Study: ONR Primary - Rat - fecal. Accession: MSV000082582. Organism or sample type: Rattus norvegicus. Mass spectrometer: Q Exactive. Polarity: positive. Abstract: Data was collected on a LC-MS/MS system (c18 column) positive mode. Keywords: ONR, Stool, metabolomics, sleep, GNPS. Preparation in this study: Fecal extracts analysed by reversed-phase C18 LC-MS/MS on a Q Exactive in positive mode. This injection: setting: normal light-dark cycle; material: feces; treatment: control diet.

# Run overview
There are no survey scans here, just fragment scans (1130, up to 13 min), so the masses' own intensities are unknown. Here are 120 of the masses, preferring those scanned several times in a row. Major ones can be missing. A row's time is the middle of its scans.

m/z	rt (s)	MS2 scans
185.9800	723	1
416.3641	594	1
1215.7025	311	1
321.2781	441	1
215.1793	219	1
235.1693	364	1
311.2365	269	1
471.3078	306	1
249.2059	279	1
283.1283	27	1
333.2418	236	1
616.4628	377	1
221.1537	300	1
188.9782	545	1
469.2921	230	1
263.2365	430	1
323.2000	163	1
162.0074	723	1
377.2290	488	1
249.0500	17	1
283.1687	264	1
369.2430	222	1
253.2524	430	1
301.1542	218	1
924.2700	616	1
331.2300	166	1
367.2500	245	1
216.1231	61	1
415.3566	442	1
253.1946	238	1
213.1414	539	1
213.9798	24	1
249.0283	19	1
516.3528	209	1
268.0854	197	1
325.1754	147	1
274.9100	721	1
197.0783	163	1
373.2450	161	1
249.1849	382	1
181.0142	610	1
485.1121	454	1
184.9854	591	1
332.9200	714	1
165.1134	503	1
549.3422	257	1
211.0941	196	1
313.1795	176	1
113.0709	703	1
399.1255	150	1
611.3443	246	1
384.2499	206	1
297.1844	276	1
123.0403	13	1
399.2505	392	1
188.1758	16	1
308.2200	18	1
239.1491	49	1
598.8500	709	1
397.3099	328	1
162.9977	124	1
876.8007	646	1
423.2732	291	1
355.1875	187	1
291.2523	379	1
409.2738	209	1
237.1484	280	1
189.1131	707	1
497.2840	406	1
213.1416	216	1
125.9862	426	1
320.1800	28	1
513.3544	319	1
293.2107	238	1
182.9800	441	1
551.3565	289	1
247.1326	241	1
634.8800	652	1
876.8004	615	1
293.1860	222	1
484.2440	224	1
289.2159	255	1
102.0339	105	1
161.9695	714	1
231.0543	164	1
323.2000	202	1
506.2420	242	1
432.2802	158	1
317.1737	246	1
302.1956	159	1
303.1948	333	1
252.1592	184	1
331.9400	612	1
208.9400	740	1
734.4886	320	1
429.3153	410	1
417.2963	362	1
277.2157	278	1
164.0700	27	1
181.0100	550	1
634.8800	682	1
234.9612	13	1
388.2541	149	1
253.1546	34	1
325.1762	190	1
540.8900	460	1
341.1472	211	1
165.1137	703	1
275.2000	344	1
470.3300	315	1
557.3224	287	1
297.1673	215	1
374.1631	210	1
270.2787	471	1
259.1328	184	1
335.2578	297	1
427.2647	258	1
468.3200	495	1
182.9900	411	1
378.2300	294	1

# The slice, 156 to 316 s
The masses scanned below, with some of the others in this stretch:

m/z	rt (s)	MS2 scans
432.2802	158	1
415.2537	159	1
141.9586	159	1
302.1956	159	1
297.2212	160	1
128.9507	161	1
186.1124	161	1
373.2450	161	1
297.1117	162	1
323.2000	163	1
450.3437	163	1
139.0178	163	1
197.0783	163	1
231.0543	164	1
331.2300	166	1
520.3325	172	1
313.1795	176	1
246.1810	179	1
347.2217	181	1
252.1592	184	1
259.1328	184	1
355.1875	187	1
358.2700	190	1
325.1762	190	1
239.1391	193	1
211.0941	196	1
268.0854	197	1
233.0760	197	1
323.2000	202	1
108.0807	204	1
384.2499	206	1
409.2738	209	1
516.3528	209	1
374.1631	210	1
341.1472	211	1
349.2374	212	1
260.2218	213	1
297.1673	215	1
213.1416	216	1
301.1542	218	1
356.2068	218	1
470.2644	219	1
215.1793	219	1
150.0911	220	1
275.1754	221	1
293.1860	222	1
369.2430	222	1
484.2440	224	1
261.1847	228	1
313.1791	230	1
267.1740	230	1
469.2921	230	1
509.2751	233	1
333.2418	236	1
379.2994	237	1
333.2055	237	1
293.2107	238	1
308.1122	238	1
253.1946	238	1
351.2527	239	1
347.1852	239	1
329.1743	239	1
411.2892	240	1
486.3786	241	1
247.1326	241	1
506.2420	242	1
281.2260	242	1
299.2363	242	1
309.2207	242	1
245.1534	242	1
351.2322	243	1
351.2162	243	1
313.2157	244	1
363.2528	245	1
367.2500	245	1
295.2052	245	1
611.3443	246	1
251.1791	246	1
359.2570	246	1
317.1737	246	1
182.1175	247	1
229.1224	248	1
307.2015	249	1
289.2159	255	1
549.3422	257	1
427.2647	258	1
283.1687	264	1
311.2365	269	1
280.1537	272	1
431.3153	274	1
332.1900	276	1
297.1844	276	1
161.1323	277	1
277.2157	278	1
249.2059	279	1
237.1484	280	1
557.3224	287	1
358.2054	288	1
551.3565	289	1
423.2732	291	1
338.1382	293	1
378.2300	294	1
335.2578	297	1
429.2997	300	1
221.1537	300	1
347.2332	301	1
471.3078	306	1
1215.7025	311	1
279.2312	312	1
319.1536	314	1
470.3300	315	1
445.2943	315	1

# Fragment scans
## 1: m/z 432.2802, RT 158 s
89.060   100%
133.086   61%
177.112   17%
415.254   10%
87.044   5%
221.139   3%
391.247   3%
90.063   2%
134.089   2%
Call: [M+NH4]+ of C18H38O10, probably Nonaethylene glycol, OCCOCCOCCOCCOCCOCCOCCOCCOCCO. Confidence 0.88. Likely class: Organooxygen compounds.
Peak formulas, by exact mass:
- 87.044 C4H7O2+
- 89.060 C4H9O2+ from *CCOCCO
- 133.086 C6H13O3+ from *CCOCCOCCO
- 177.112 C8H17O4+ from *CCOCCOCCOCCO
- 415.254 C18H39O10+ loss of NH3
Structure candidates for C18H38O10 [M+NH4]+, most likely first:
- Nonaethylene glycol, OCCOCCOCCOCCOCCOCCOCCOCCOCCO: 0.88
- not listed: 0.12

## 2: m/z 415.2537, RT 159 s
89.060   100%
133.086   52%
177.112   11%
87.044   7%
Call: Appears at about the same time as scan 1, and together they fit one molecule, C18H38O10, as [M+NH4]+ there and [M+H]+ here. Nonaethylene glycol, OCCOCCOCCOCCOCCOCCOCCOCCOCCO; C18H38O10, [M+H]+. No standard was run. Confidence 0.92. Likely class: Organooxygen compounds.
Peak formulas, by exact mass:
- 87.044 C4H7O2+
- 89.060 C4H9O2+ from *CCOCCO
- 133.086 C6H13O3+ from *CCOCCOCCO
- 177.112 C8H17O4+ from *CCOCCOCCOCCO
Structure candidates for C18H38O10 [M+H]+, most likely first:
- Nonaethylene glycol, OCCOCCOCCOCCOCCOCCOCCOCCOCCO: 0.92
- not listed: 0.08

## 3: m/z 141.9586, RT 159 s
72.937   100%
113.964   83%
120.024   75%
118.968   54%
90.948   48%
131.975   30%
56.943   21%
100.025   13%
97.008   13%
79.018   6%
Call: Likely inorganic or metal-containing ion. Confidence 0.80.

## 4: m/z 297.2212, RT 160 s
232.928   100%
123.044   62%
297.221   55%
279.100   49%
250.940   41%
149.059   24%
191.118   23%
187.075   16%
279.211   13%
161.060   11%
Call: Tentative composition C21H29O+. This scan alone may not settle the call. Some main peaks are unassigned, so the spectrum may be mixed.

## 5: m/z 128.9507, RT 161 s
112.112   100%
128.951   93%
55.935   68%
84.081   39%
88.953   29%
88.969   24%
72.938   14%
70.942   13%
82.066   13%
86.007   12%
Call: Likely inorganic or metal-containing ion. Confidence 0.80.

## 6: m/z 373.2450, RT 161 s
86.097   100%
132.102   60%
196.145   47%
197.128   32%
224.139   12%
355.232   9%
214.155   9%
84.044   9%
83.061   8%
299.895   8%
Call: Ion C17H33N4O5+, likely [M+H]+ of C17H32N4O5; structure open. Confidence 0.95.
Peak formulas, by exact mass:
- 83.061 C4H7N2+
- 84.044 C4H6NO+
- 86.097 C5H12N+
- 132.102 C6H14NO2+
- 196.145 C10H18N3O+
- 197.128 C10H17N2O2+
- 214.155 C10H20N3O2+
- 224.139 C11H18N3O2+
Structure candidates for C17H32N4O5 [M+H]+, most likely first:
- Gln-Ile-Leu, CCC(C)C(NC(=O)C(N)CCC(N)=O)C(=O)NC(CC(C)C)C(=O)O: 0.08
- Gln-Leu-Ile, CCC(C)C(NC(=O)C(CC(C)C)NC(=O)C(N)CCC(N)=O)C(=O)O: 0.05
- Gln-Leu-Leu, CC(C)CC(NC(=O)C(CC(C)C)NC(=O)C(N)CCC(N)=O)C(=O)O: 0.05
- not listed: 0.82

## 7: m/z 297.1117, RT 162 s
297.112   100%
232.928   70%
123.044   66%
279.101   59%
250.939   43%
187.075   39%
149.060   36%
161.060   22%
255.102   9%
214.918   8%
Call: Composition C18H17O4+; not identified further. Confidence 1.00.
Peak formulas, by exact mass:
- 123.044 C7H7O2+
- 149.060 C9H9O2+
- 161.060 C10H9O2+
- 187.075 C12H11O2+
- 255.102 C16H15O3+ loss of C2H2O
- 279.101 C18H15O3+ loss of H2O
- 297.112 precursor

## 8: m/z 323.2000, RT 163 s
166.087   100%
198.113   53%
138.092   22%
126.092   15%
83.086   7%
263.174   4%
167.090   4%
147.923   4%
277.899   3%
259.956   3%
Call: Small ions: 83.086 C6H11+. No confident formula. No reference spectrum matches.

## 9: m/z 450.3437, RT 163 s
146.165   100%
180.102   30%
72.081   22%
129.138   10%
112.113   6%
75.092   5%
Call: Formula candidates: C24H44N5O3+, score 0.59. Top candidate: [M+H]+ of C24H43N5O3. Under C24H44N5O3+: fragment formulas: 180.102 C10H14NO2+, 146.165 C7H20N3+, 129.138 C7H17N2+, 112.113 C7H14N+, 75.092 C3H11N2+, 72.081 C4H10N+. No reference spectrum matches.

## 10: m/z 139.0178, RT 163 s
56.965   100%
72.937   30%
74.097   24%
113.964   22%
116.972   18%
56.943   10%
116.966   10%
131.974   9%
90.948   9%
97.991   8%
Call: Likely inorganic or metal-containing ion. Confidence 0.80.

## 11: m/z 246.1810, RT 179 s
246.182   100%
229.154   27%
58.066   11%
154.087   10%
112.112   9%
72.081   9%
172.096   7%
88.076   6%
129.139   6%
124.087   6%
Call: [M+H]+ of C11H23N3O3, probably N8-succinylspermidine, NCCCNCCCCNC(=O)CCC(=O)O. Confidence 0.79. Likely class: Carboxylic acids and derivatives.
Peak formulas, by exact mass:
- 58.066 C3H8N+
- 72.081 C4H10N+
- 88.076 C4H10NO+
- 112.112 C7H14N+
- 124.087 C6H10N3+
- 129.139 C7H17N2+ from *CCCCNCCCN
- 154.087 C8H12NO2+
- 172.096 C8H14NO3+ from *CCCCNC(=O)CCC(=O)O
- 229.154 C11H21N2O3+ loss of NH3
- 246.182 precursor
Structure candidates for C11H23N3O3 [M+H]+, most likely first:
- N8-succinylspermidine, NCCCNCCCCNC(=O)CCC(=O)O: 0.79
- not listed: 0.21

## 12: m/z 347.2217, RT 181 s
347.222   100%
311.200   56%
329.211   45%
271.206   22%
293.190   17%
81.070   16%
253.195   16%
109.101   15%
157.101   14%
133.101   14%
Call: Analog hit: Gitoxigenin | CC12CCC(O)CC1CCC1C2CCC2(C)C(C3=CC(=O)OC3)C(O)CC12O | [M+H-H2O]+ | delta -26.0157 | -C2H2. That gives C21H31O4+. The scaffold is a hypothesis.
Peak formulas, by exact mass:
- 81.070 C6H9+
- 109.101 C8H13+
- 133.101 C10H13+
- 157.101 C12H13+
- 293.190 C21H25O+ loss of 3 H2O
- 311.200 C21H27O2+ loss of 2 H2O
- 329.211 C21H29O3+ loss of H2O
- 347.222 precursor

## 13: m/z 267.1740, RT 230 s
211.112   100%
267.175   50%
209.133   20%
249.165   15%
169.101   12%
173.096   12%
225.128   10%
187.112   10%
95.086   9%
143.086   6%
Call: Composition C19H23O+; not identified further. Confidence 0.99.
Peak formulas, by exact mass:
- 95.086 C7H11+
- 143.086 C11H11+
- 169.101 C13H13+ loss of C6H10O
- 173.096 C12H13O+ loss of C7H10
- 187.112 C13H15O+ loss of C6H8
- 209.133 C16H17+ loss of C3H6O
- 211.112 C15H15O+ loss of C4H8
- 225.128 C16H17O+ loss of C3H6
- 249.165 C19H21+ loss of H2O
- 267.175 precursor

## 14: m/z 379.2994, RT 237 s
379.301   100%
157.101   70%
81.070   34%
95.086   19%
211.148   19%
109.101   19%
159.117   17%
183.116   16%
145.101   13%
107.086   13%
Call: Composition C27H39O+; not identified further. Confidence 0.99. Likely class: Steroids and steroid derivatives.
Peak formulas, by exact mass:
- 81.070 C6H9+
- 95.086 C7H11+
- 107.086 C8H11+
- 109.101 C8H13+
- 145.101 C11H13+
- 157.101 C12H13+
- 159.117 C12H15+
- 183.116 C14H15+
- 211.148 C16H19+
- 379.301 precursor

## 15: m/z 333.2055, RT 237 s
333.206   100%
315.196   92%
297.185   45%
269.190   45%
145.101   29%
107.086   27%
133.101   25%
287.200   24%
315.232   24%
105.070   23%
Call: Ion C20H29O4+, likely [M+H]+ of C20H28O4; structure open. Confidence 0.73.
Peak formulas, by exact mass:
- 105.070 C8H9+
- 107.086 C8H11+
- 133.101 C10H13+
- 145.101 C11H13+
- 269.190 C19H25O+ loss of CH2O2 + H2O
- 287.200 C19H27O2+ loss of CH2O2
- 297.185 C20H25O2+ loss of 2 H2O
- 315.196 C20H27O3+ loss of H2O
- 333.206 precursor

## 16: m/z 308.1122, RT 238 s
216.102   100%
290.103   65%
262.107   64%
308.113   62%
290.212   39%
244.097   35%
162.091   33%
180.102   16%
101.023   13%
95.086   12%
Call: Ion C15H18NO6+, likely [M+H]+ of C15H17NO6; structure open. Confidence 0.84.
Peak formulas, by exact mass:
- 95.086 C7H11+
- 101.023 C4H5O3+
- 162.091 C10H12NO+
- 180.102 C10H14NO2+
- 216.102 C13H14NO2+ loss of C2H4O4
- 244.097 C14H14NO3+ loss of CH2O2 + H2O
- 262.107 C14H16NO4+ loss of CH2O2
- 290.103 C15H16NO5+ loss of H2O
- 308.113 precursor

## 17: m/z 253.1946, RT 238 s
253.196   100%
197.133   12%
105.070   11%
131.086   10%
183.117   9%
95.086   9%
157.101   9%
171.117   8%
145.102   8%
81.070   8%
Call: Composition C19H25+; not identified further. Confidence 0.99.
Peak formulas, by exact mass:
- 81.070 C6H9+
- 95.086 C7H11+
- 105.070 C8H9+
- 131.086 C10H11+
- 157.101 C12H13+ loss of C7H12
- 171.117 C13H15+ loss of C6H10
- 183.117 C14H15+ loss of C5H10
- 197.133 C15H17+ loss of C4H8
- 253.196 precursor
Structure candidates, most likely first:
- Dehydroepiandrosterone, CC12CCC3C(CC=C4CC(O)CCC43C)C1CCC2=O as [M+H-2H2O]+: 0.44
- C=CC1(C)C=C2CCC3C(=C)C(O)CCC3(C)C2CC1O as [M+H-2H2O]+: 0.04
- C=CC1(C)CCC2C(=CCC3C(=C)C(=O)CCC32C)C1 as [M+H-H2O]+: 0.04
- C=C1CCCC(C)=C1C=CC(C)=CC=CC(C)=CCO as [M+H-H2O]+: 0.03
- not listed: 0.45

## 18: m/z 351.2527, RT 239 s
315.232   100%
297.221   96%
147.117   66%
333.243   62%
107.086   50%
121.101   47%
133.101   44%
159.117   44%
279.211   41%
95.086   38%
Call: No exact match. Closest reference: aphidicolin, CC1(CO)C(O)CCC2(C)C1CCC1CC3CC12CCC3(O)CO ([M+H-H2O]+ 321.2424), shifted by +30.0106 (+CH2O). Ion formula C21H35O4+. The scaffold is a hypothesis.
Peak formulas, by exact mass:
- 95.086 C7H11+
- 107.086 C8H11+
- 121.101 C9H13+
- 133.101 C10H13+
- 147.117 C11H15+
- 159.117 C12H15+
- 297.221 C21H29O+ loss of 3 H2O
- 315.232 C21H31O2+ loss of 2 H2O
- 333.243 C21H33O3+ loss of H2O

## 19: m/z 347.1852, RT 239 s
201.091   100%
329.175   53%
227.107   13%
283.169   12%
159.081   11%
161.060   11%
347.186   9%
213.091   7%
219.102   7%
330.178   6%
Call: Composition C20H27O5+; not identified further. Confidence 1.00. Likely class: Prenol lipids.
Peak formulas, by exact mass:
- 159.081 C11H11O+
- 161.060 C10H9O2+
- 201.091 C13H13O2+
- 213.091 C14H13O2+
- 219.102 C13H15O3+
- 227.107 C15H15O2+
- 283.169 C19H23O2+ loss of CH2O2 + H2O
- 329.175 C20H25O4+ loss of H2O
- 347.186 precursor

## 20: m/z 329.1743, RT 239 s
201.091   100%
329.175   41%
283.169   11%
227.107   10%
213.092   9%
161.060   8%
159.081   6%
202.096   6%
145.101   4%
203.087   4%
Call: Level 3: related to the [M+H]+ ion of 1,4a-dimethyl-9-oxo-7-propan-2-yl-3,4,10,10a-tetrahydro-2H-phenanthrene-1-carboxylic acid, CC(C)c1ccc2c(c1)C(=O)CC1C(C)(C(=O)O)CCCC21C, with +O -H2 (+13.9793 Da). That gives C20H24O4 ([M+H]+). Probably CH2 oxidized to a carbonyl; the site is not known. The scaffold is a hypothesis.
Peak formulas, by exact mass:
- 161.060 C10H9O2+
- 201.091 C13H13O2+
- 213.092 C14H13O2+
- 227.107 C15H15O2+
- 283.169 C19H23O2+ loss of CH2O2
- 329.175 precursor

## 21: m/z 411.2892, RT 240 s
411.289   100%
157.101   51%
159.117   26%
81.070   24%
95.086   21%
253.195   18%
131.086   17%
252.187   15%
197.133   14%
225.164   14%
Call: Ion C27H39O3+, likely [M+H-2H2O]+ of C27H42O5; structure open. Confidence 0.80. Likely class: Steroids and steroid derivatives.
Peak formulas, by exact mass:
- 81.070 C6H9+
- 95.086 C7H11+
- 131.086 C10H11+
- 157.101 C12H13+
- 159.117 C12H15+
- 197.133 C15H17+
- 225.164 C17H21+
- 252.187 C19H24+•
- 253.195 C19H25+
- 411.289 precursor

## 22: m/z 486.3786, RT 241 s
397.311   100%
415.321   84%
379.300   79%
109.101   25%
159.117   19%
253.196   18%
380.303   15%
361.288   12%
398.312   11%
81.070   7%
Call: Ion C27H52NO6+, likely [M+NH4]+ of C27H48O6; structure open. Confidence 0.98.
Peak formulas, by exact mass:
- 81.070 C6H9+
- 109.101 C8H13+
- 159.117 C12H15+
- 253.196 C19H25+
- 397.311 C27H41O2+
- 415.321 C27H43O3+

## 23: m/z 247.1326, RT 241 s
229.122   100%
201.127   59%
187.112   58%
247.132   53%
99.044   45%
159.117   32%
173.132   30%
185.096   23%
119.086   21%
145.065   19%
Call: Composition C15H19O3+; not identified further. Confidence 1.00.
Peak formulas, by exact mass:
- 99.044 C5H7O2+
- 119.086 C9H11+
- 145.065 C10H9O+
- 159.117 C12H15+ loss of C3H4O3
- 173.132 C13H17+ loss of C2H2O3
- 185.096 C13H13O+ loss of C2H6O2
- 187.112 C13H15O+ loss of C2H4O2
- 201.127 C14H17O+ loss of CH2O2
- 229.122 C15H17O2+ loss of H2O
- 247.132 precursor

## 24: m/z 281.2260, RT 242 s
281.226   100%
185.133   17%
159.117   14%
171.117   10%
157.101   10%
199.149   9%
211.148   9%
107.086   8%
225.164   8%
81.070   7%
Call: Composition C21H29+; not identified further. Confidence 1.00.
Peak formulas, by exact mass:
- 81.070 C6H9+
- 107.086 C8H11+
- 157.101 C12H13+
- 159.117 C12H15+
- 171.117 C13H15+
- 185.133 C14H17+ loss of C7H12
- 199.149 C15H19+ loss of C6H10
- 211.148 C16H19+ loss of C5H10
- 225.164 C17H21+ loss of C4H8
- 281.226 precursor

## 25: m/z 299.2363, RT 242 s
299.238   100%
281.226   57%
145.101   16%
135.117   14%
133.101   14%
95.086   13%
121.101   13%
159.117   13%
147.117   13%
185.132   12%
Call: Composition C21H31O+; not identified further. Confidence 1.00. Likely class: Steroids and steroid derivatives.
Peak formulas, by exact mass:
- 95.086 C7H11+
- 121.101 C9H13+
- 133.101 C10H13+
- 135.117 C10H15+
- 145.101 C11H13+
- 147.117 C11H15+
- 159.117 C12H15+
- 185.132 C14H17+
- 281.226 C21H29+ loss of H2O
- 299.238 precursor

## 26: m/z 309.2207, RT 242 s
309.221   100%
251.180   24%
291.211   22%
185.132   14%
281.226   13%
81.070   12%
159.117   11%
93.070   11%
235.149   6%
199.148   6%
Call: Composition C22H29O+; not identified further. Confidence 0.97.
Peak formulas, by exact mass:
- 81.070 C6H9+
- 93.070 C7H9+
- 159.117 C12H15+
- 185.132 C14H17+
- 199.148 C15H19+
- 235.149 C18H19+ loss of C4H10O
- 251.180 C19H23+ loss of C3H6O
- 281.226 C21H29+ loss of CO
- 291.211 C22H27+ loss of H2O
- 309.221 precursor

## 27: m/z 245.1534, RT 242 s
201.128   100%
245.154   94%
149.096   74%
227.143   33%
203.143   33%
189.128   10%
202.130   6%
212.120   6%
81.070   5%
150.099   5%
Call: Composition C16H21O2+; not identified further. Confidence 1.00. Likely class: Benzopyrans.
Peak formulas, by exact mass:
- 81.070 C6H9+
- 149.096 C10H13O+ loss of C6H8O
- 189.128 C13H17O+ loss of C3H4O
- 201.128 C14H17O+ loss of C2H4O
- 203.143 C14H19O+ loss of C2H2O
- 227.143 C16H19O+ loss of H2O
- 245.154 precursor

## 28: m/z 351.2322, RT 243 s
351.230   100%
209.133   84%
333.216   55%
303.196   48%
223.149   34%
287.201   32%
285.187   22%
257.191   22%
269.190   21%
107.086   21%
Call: Composition C24H31O2+; not identified further. Possibly formed in the source. Confidence 0.93.
Peak formulas, by exact mass:
- 107.086 C8H11+
- 209.133 C16H17+
- 223.149 C17H19+
- 257.191 C18H25O+ loss of C6H6O
- 269.190 C19H25O+ loss of C5H6O
- 287.201 C19H27O2+ loss of C5H4
- 351.230 precursor

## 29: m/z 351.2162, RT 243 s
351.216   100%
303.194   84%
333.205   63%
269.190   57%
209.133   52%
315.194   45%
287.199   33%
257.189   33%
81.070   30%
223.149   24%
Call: Composition C20H31O5+; not identified further. Confidence 1.00. Likely class: Prenol lipids.
Peak formulas, by exact mass:
- 81.070 C6H9+
- 223.149 C17H19+
- 257.189 C18H25O+ loss of C2H6O4
- 269.190 C19H25O+
- 303.194 C19H27O3+ loss of CH4O2
- 333.205 C20H29O4+ loss of H2O
- 351.216 precursor

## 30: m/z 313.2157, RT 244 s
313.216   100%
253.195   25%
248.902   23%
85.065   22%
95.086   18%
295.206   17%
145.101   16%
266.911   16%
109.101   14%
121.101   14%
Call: Composition C21H29O2+; not identified further. Confidence 0.99.
Peak formulas, by exact mass:
- 85.065 C5H9O+
- 95.086 C7H11+
- 109.101 C8H13+
- 121.101 C9H13+
- 145.101 C11H13+
- 253.195 C19H25+ loss of C2H4O2
- 295.206 C21H27O+ loss of H2O
- 313.216 precursor

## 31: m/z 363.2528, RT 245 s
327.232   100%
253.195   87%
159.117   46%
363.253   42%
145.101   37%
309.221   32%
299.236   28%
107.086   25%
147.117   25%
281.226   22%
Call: Ion C22H35O4+, likely [M+H]+ of C22H34O4; structure open. Confidence 0.84. Likely class: Steroids and steroid derivatives.
Peak formulas, by exact mass:
- 107.086 C8H11+
- 145.101 C11H13+
- 147.117 C11H15+
- 159.117 C12H15+
- 253.195 C19H25+
- 281.226 C21H29+
- 299.236 C21H31O+ loss of CH2O2 + H2O
- 309.221 C22H29O+ loss of 3 H2O
- 327.232 C22H31O2+ loss of 2 H2O
- 363.253 precursor
Structure candidates, most likely first:
- Dinorhyocholic acid, CC(C(=O)O)C1CCC2C3C(O)C(O)C4CC(O)CCC4(C)C3CCC12C as [M+H-H2O]+: 0.12
- CC1C(=O)OC2CC3C4CCC5CC(O)C(O)CC5(C)C4CCC3(C)C21 as [M+H]+: 0.09
- CC(C(=O)O)C1CCC2C3CCC4CC(O)CCC4(C)C3C(=O)CC12C as [M+H]+: 0.08
- Dinoravicholic acid, CC(C(=O)O)C1C(O)CC2C3C(O)CC4CC(O)CCC4(C)C3CCC21C as [M+H-H2O]+: 0.07
- not listed: 0.64

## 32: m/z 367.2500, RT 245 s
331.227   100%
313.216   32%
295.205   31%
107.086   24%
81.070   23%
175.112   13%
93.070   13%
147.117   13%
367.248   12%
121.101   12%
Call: Ion C21H35O5+, likely [M+H]+ of C21H34O5; structure open. Confidence 0.93. Likely class: Steroids and steroid derivatives.
Peak formulas, by exact mass:
- 81.070 C6H9+
- 93.070 C7H9+
- 107.086 C8H11+
- 121.101 C9H13+
- 147.117 C11H15+
- 175.112 C12H15O+
- 295.205 C21H27O+
- 313.216 C21H29O2+ loss of 3 H2O
- 331.227 C21H31O3+ loss of 2 H2O
- 367.248 precursor
Structure candidates for C21H34O5 [M+H]+, most likely first:
- Cortolone, CC12CCC(O)CC1CCC1C2C(=O)CC2(C)C1CCC2(O)C(O)CO: 0.25
- CC12CC(=O)C3C(CCC4C(O)C(O)CCC43C)C1CCC2C(O)CO (in silico): 0.03
- not listed: 0.72

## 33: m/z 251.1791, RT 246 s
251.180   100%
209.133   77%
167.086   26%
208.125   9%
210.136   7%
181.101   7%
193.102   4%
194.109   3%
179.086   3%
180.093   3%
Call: Composition C19H23+; not identified further. Confidence 1.00.
Peak formulas, by exact mass:
- 167.086 C13H11+ loss of C6H12
- 181.101 C14H13+ loss of C5H10
- 193.102 C15H13+ loss of C4H10
- 208.125 C16H16+•
- 209.133 C16H17+ loss of C3H6
- 251.180 precursor

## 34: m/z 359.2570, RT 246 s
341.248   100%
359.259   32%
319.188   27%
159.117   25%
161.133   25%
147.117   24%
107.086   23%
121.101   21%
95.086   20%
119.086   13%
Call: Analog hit: Muricholic acid | CC(CCC(=O)O)C1CCC2C3C(O)C(O)C4CC(O)CCC4(C)C3CCC12C | [M+H-2H2O]+ | delta -14.0157 | -CH2. Ion formula C23H35O3+. The link is tentative.
Peak formulas, by exact mass:
- 95.086 C7H11+
- 107.086 C8H11+
- 119.086 C9H11+
- 121.101 C9H13+
- 147.117 C11H15+
- 159.117 C12H15+
- 161.133 C12H17+
- 341.248 C23H33O2+ loss of H2O
- 359.259 precursor

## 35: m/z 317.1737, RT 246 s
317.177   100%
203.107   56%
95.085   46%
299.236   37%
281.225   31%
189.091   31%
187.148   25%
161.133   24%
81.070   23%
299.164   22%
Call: Composition C19H25O4+; not identified further. Confidence 0.92.
Peak formulas, by exact mass:
- 81.070 C6H9+
- 95.085 C7H11+
- 161.133 C12H17+
- 187.148 C14H19+
- 189.091 C12H13O2+
- 203.107 C13H15O2+
- 299.164 C19H23O3+ loss of H2O
- 317.177 precursor

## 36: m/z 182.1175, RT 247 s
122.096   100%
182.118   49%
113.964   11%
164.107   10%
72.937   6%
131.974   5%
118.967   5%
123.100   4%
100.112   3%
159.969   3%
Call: Ion C10H16NO2+, likely [M+H]+ of C10H15NO2; structure open. Confidence 0.96.
Peak formulas, by exact mass:
- 122.096 C8H12N+ loss of C2H4O2
- 164.107 C10H14NO+ loss of H2O
- 182.118 precursor

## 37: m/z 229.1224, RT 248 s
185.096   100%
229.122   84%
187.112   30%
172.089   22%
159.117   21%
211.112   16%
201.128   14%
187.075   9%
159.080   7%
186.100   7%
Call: Composition C15H17O2+; not identified further. Confidence 1.00.
Peak formulas, by exact mass:
- 159.080 C11H11O+ loss of C4H6O
- 159.117 C12H15+ loss of C3H2O2
- 172.089 C12H12O+•
- 185.096 C13H13O+ loss of C2H4O
- 187.075 C12H11O2+ loss of C3H6
- 187.112 C13H15O+ loss of C2H2O
- 201.128 C14H17O+ loss of CO
- 211.112 C15H15O+ loss of H2O
- 229.122 precursor

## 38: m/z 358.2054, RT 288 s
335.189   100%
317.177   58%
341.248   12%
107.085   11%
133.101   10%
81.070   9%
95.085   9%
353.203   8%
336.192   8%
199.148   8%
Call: Small ions: 133.101 C10H13+, 107.085 C8H11+, 95.085 C7H11+, 81.070 C6H9+. No confident formula. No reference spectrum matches.

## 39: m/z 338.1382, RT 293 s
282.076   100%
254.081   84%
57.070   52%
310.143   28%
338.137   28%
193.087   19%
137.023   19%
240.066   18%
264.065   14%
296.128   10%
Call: Composition C20H20NO4+; not identified further. Confidence 0.92.
Peak formulas, by exact mass:
- 57.070 C4H9+
- 137.023 C7H5O3+
- 240.066 C14H10NO3+ loss of C6H10O
- 254.081 C15H12NO3+ loss of C5H8O
- 264.065 C16H10NO3+ loss of C4H10O
- 282.076 C16H12NO4+ loss of C4H8
- 296.128 C18H18NO3+ loss of C2H2O
- 310.143 C19H20NO3+ loss of CO
- 338.137 precursor

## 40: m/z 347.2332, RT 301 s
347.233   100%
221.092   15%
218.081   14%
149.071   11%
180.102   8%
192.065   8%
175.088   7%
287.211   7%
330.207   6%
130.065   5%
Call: Ion C20H31N2O3+, likely [M+H]+ of C20H30N2O3; structure open. Confidence 0.88.
Peak formulas, by exact mass:
- 130.065 C9H8N+
- 149.071 C8H9N2O+
- 180.102 C10H14NO2+
- 192.065 C10H10NO3+
- 218.081 C12H12NO3+
- 221.092 C11H13N2O3+
- 287.211 C18H27N2O+ loss of C2H4O2
- 330.207 C20H28NO3+ loss of NH3
- 347.233 precursor

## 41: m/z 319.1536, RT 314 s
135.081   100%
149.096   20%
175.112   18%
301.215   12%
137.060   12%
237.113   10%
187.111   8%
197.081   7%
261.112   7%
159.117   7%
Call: Tentative composition C18H23O5+. Confidence 0.74.
Peak formulas, by exact mass:
- 135.081 C9H11O+
- 137.060 C8H9O2+
- 149.096 C10H13O+
- 159.117 C12H15+
- 175.112 C12H15O+
- 187.111 C13H15O+
- 197.081 C10H13O4+
- 237.113 C13H17O4+ loss of C5H6O
- 261.112 C15H17O4+ loss of C3H6O

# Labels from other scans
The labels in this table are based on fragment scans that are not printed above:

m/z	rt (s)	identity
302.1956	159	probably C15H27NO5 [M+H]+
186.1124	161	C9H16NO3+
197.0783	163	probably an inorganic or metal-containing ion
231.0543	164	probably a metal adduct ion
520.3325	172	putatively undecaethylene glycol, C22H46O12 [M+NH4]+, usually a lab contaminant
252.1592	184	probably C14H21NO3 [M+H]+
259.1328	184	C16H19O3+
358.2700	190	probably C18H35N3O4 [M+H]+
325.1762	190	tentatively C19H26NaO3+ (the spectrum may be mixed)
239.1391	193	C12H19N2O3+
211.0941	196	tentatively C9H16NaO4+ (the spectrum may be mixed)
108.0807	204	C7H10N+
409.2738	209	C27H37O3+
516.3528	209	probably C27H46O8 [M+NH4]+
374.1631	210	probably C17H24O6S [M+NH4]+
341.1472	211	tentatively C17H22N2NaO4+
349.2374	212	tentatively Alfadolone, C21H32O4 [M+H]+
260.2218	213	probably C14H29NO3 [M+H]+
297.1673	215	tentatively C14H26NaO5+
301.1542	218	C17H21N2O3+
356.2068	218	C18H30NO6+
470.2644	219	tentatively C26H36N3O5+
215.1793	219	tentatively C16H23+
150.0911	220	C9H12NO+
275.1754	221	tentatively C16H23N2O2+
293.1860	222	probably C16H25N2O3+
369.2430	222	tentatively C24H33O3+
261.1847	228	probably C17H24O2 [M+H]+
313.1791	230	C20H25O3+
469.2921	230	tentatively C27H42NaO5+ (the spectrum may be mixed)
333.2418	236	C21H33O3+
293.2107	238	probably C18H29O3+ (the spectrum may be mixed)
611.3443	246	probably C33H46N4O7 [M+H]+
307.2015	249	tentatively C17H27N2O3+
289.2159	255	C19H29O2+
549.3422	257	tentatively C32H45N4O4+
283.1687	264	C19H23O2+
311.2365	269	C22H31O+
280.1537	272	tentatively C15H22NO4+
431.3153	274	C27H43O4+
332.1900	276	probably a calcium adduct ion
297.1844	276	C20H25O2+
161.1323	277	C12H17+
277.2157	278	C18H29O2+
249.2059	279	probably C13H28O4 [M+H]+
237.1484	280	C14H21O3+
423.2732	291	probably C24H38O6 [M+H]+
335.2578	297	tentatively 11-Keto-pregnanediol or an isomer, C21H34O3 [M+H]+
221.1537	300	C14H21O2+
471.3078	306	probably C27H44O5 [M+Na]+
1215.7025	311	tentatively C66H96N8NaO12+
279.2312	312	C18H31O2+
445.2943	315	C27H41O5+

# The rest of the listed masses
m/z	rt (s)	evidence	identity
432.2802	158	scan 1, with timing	probably [M+NH4]+ of the molecule that gives 415.2537 (Nonaethylene glycol), usually a lab contaminant
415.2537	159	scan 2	Nonaethylene glycol, C18H38O10 [M+H]+, usually a lab contaminant
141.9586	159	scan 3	probably an inorganic or metal-containing ion
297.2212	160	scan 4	tentatively C21H29O+ (the spectrum may be mixed)
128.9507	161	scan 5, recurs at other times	probably an inorganic or metal-containing ion (perhaps background, or a peak's tail)
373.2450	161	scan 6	probably C17H32N4O5 [M+H]+
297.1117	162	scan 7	C18H17O4+
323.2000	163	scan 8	unknown
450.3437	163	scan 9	unknown
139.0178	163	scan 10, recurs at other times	probably an inorganic or metal-containing ion (perhaps background, or a peak's tail)
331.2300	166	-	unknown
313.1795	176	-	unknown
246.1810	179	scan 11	likely N8-succinylspermidine, C11H23N3O3 [M+H]+
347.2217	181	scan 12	C21H31O4+
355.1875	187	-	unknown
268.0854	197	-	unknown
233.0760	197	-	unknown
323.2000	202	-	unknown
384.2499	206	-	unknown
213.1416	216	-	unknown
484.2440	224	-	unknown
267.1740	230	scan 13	C19H23O+
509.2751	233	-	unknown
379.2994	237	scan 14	C27H39O+
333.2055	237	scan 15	probably C20H28O4 [M+H]+
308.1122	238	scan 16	probably C15H17NO6 [M+H]+
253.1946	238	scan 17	C19H25+
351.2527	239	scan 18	C21H35O4+
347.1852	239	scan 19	C20H27O5+
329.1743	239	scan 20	probably C20H24O4 [M+H]+
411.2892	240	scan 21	probably C27H42O5 [M+H-2H2O]+
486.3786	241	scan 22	probably C27H48O6 [M+NH4]+
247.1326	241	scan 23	C15H19O3+
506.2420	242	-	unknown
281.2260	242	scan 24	C21H29+
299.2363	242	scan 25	C21H31O+
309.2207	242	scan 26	C22H29O+
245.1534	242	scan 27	C16H21O2+
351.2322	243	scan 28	probably C24H31O2+
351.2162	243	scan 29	C20H31O5+
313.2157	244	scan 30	C21H29O2+
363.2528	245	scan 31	probably C22H34O4 [M+H]+
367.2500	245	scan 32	probably C21H34O5 [M+H]+
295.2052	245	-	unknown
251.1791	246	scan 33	C19H23+
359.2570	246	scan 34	C23H35O3+
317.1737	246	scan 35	C19H25O4+
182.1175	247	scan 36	probably C10H15NO2 [M+H]+
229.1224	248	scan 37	C15H17O2+
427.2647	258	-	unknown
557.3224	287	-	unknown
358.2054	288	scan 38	unknown
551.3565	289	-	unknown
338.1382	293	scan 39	C20H20NO4+
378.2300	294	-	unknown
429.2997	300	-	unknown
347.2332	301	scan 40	probably C20H30N2O3 [M+H]+
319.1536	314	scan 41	tentatively C18H23O5+
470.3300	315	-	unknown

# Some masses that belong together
- At 159 s, 2 masses probably come from one molecule, Nonaethylene glycol (C18H38O10), usually a lab contaminant: 415.2537 [M+H]+ and 432.2802 [M+NH4]+.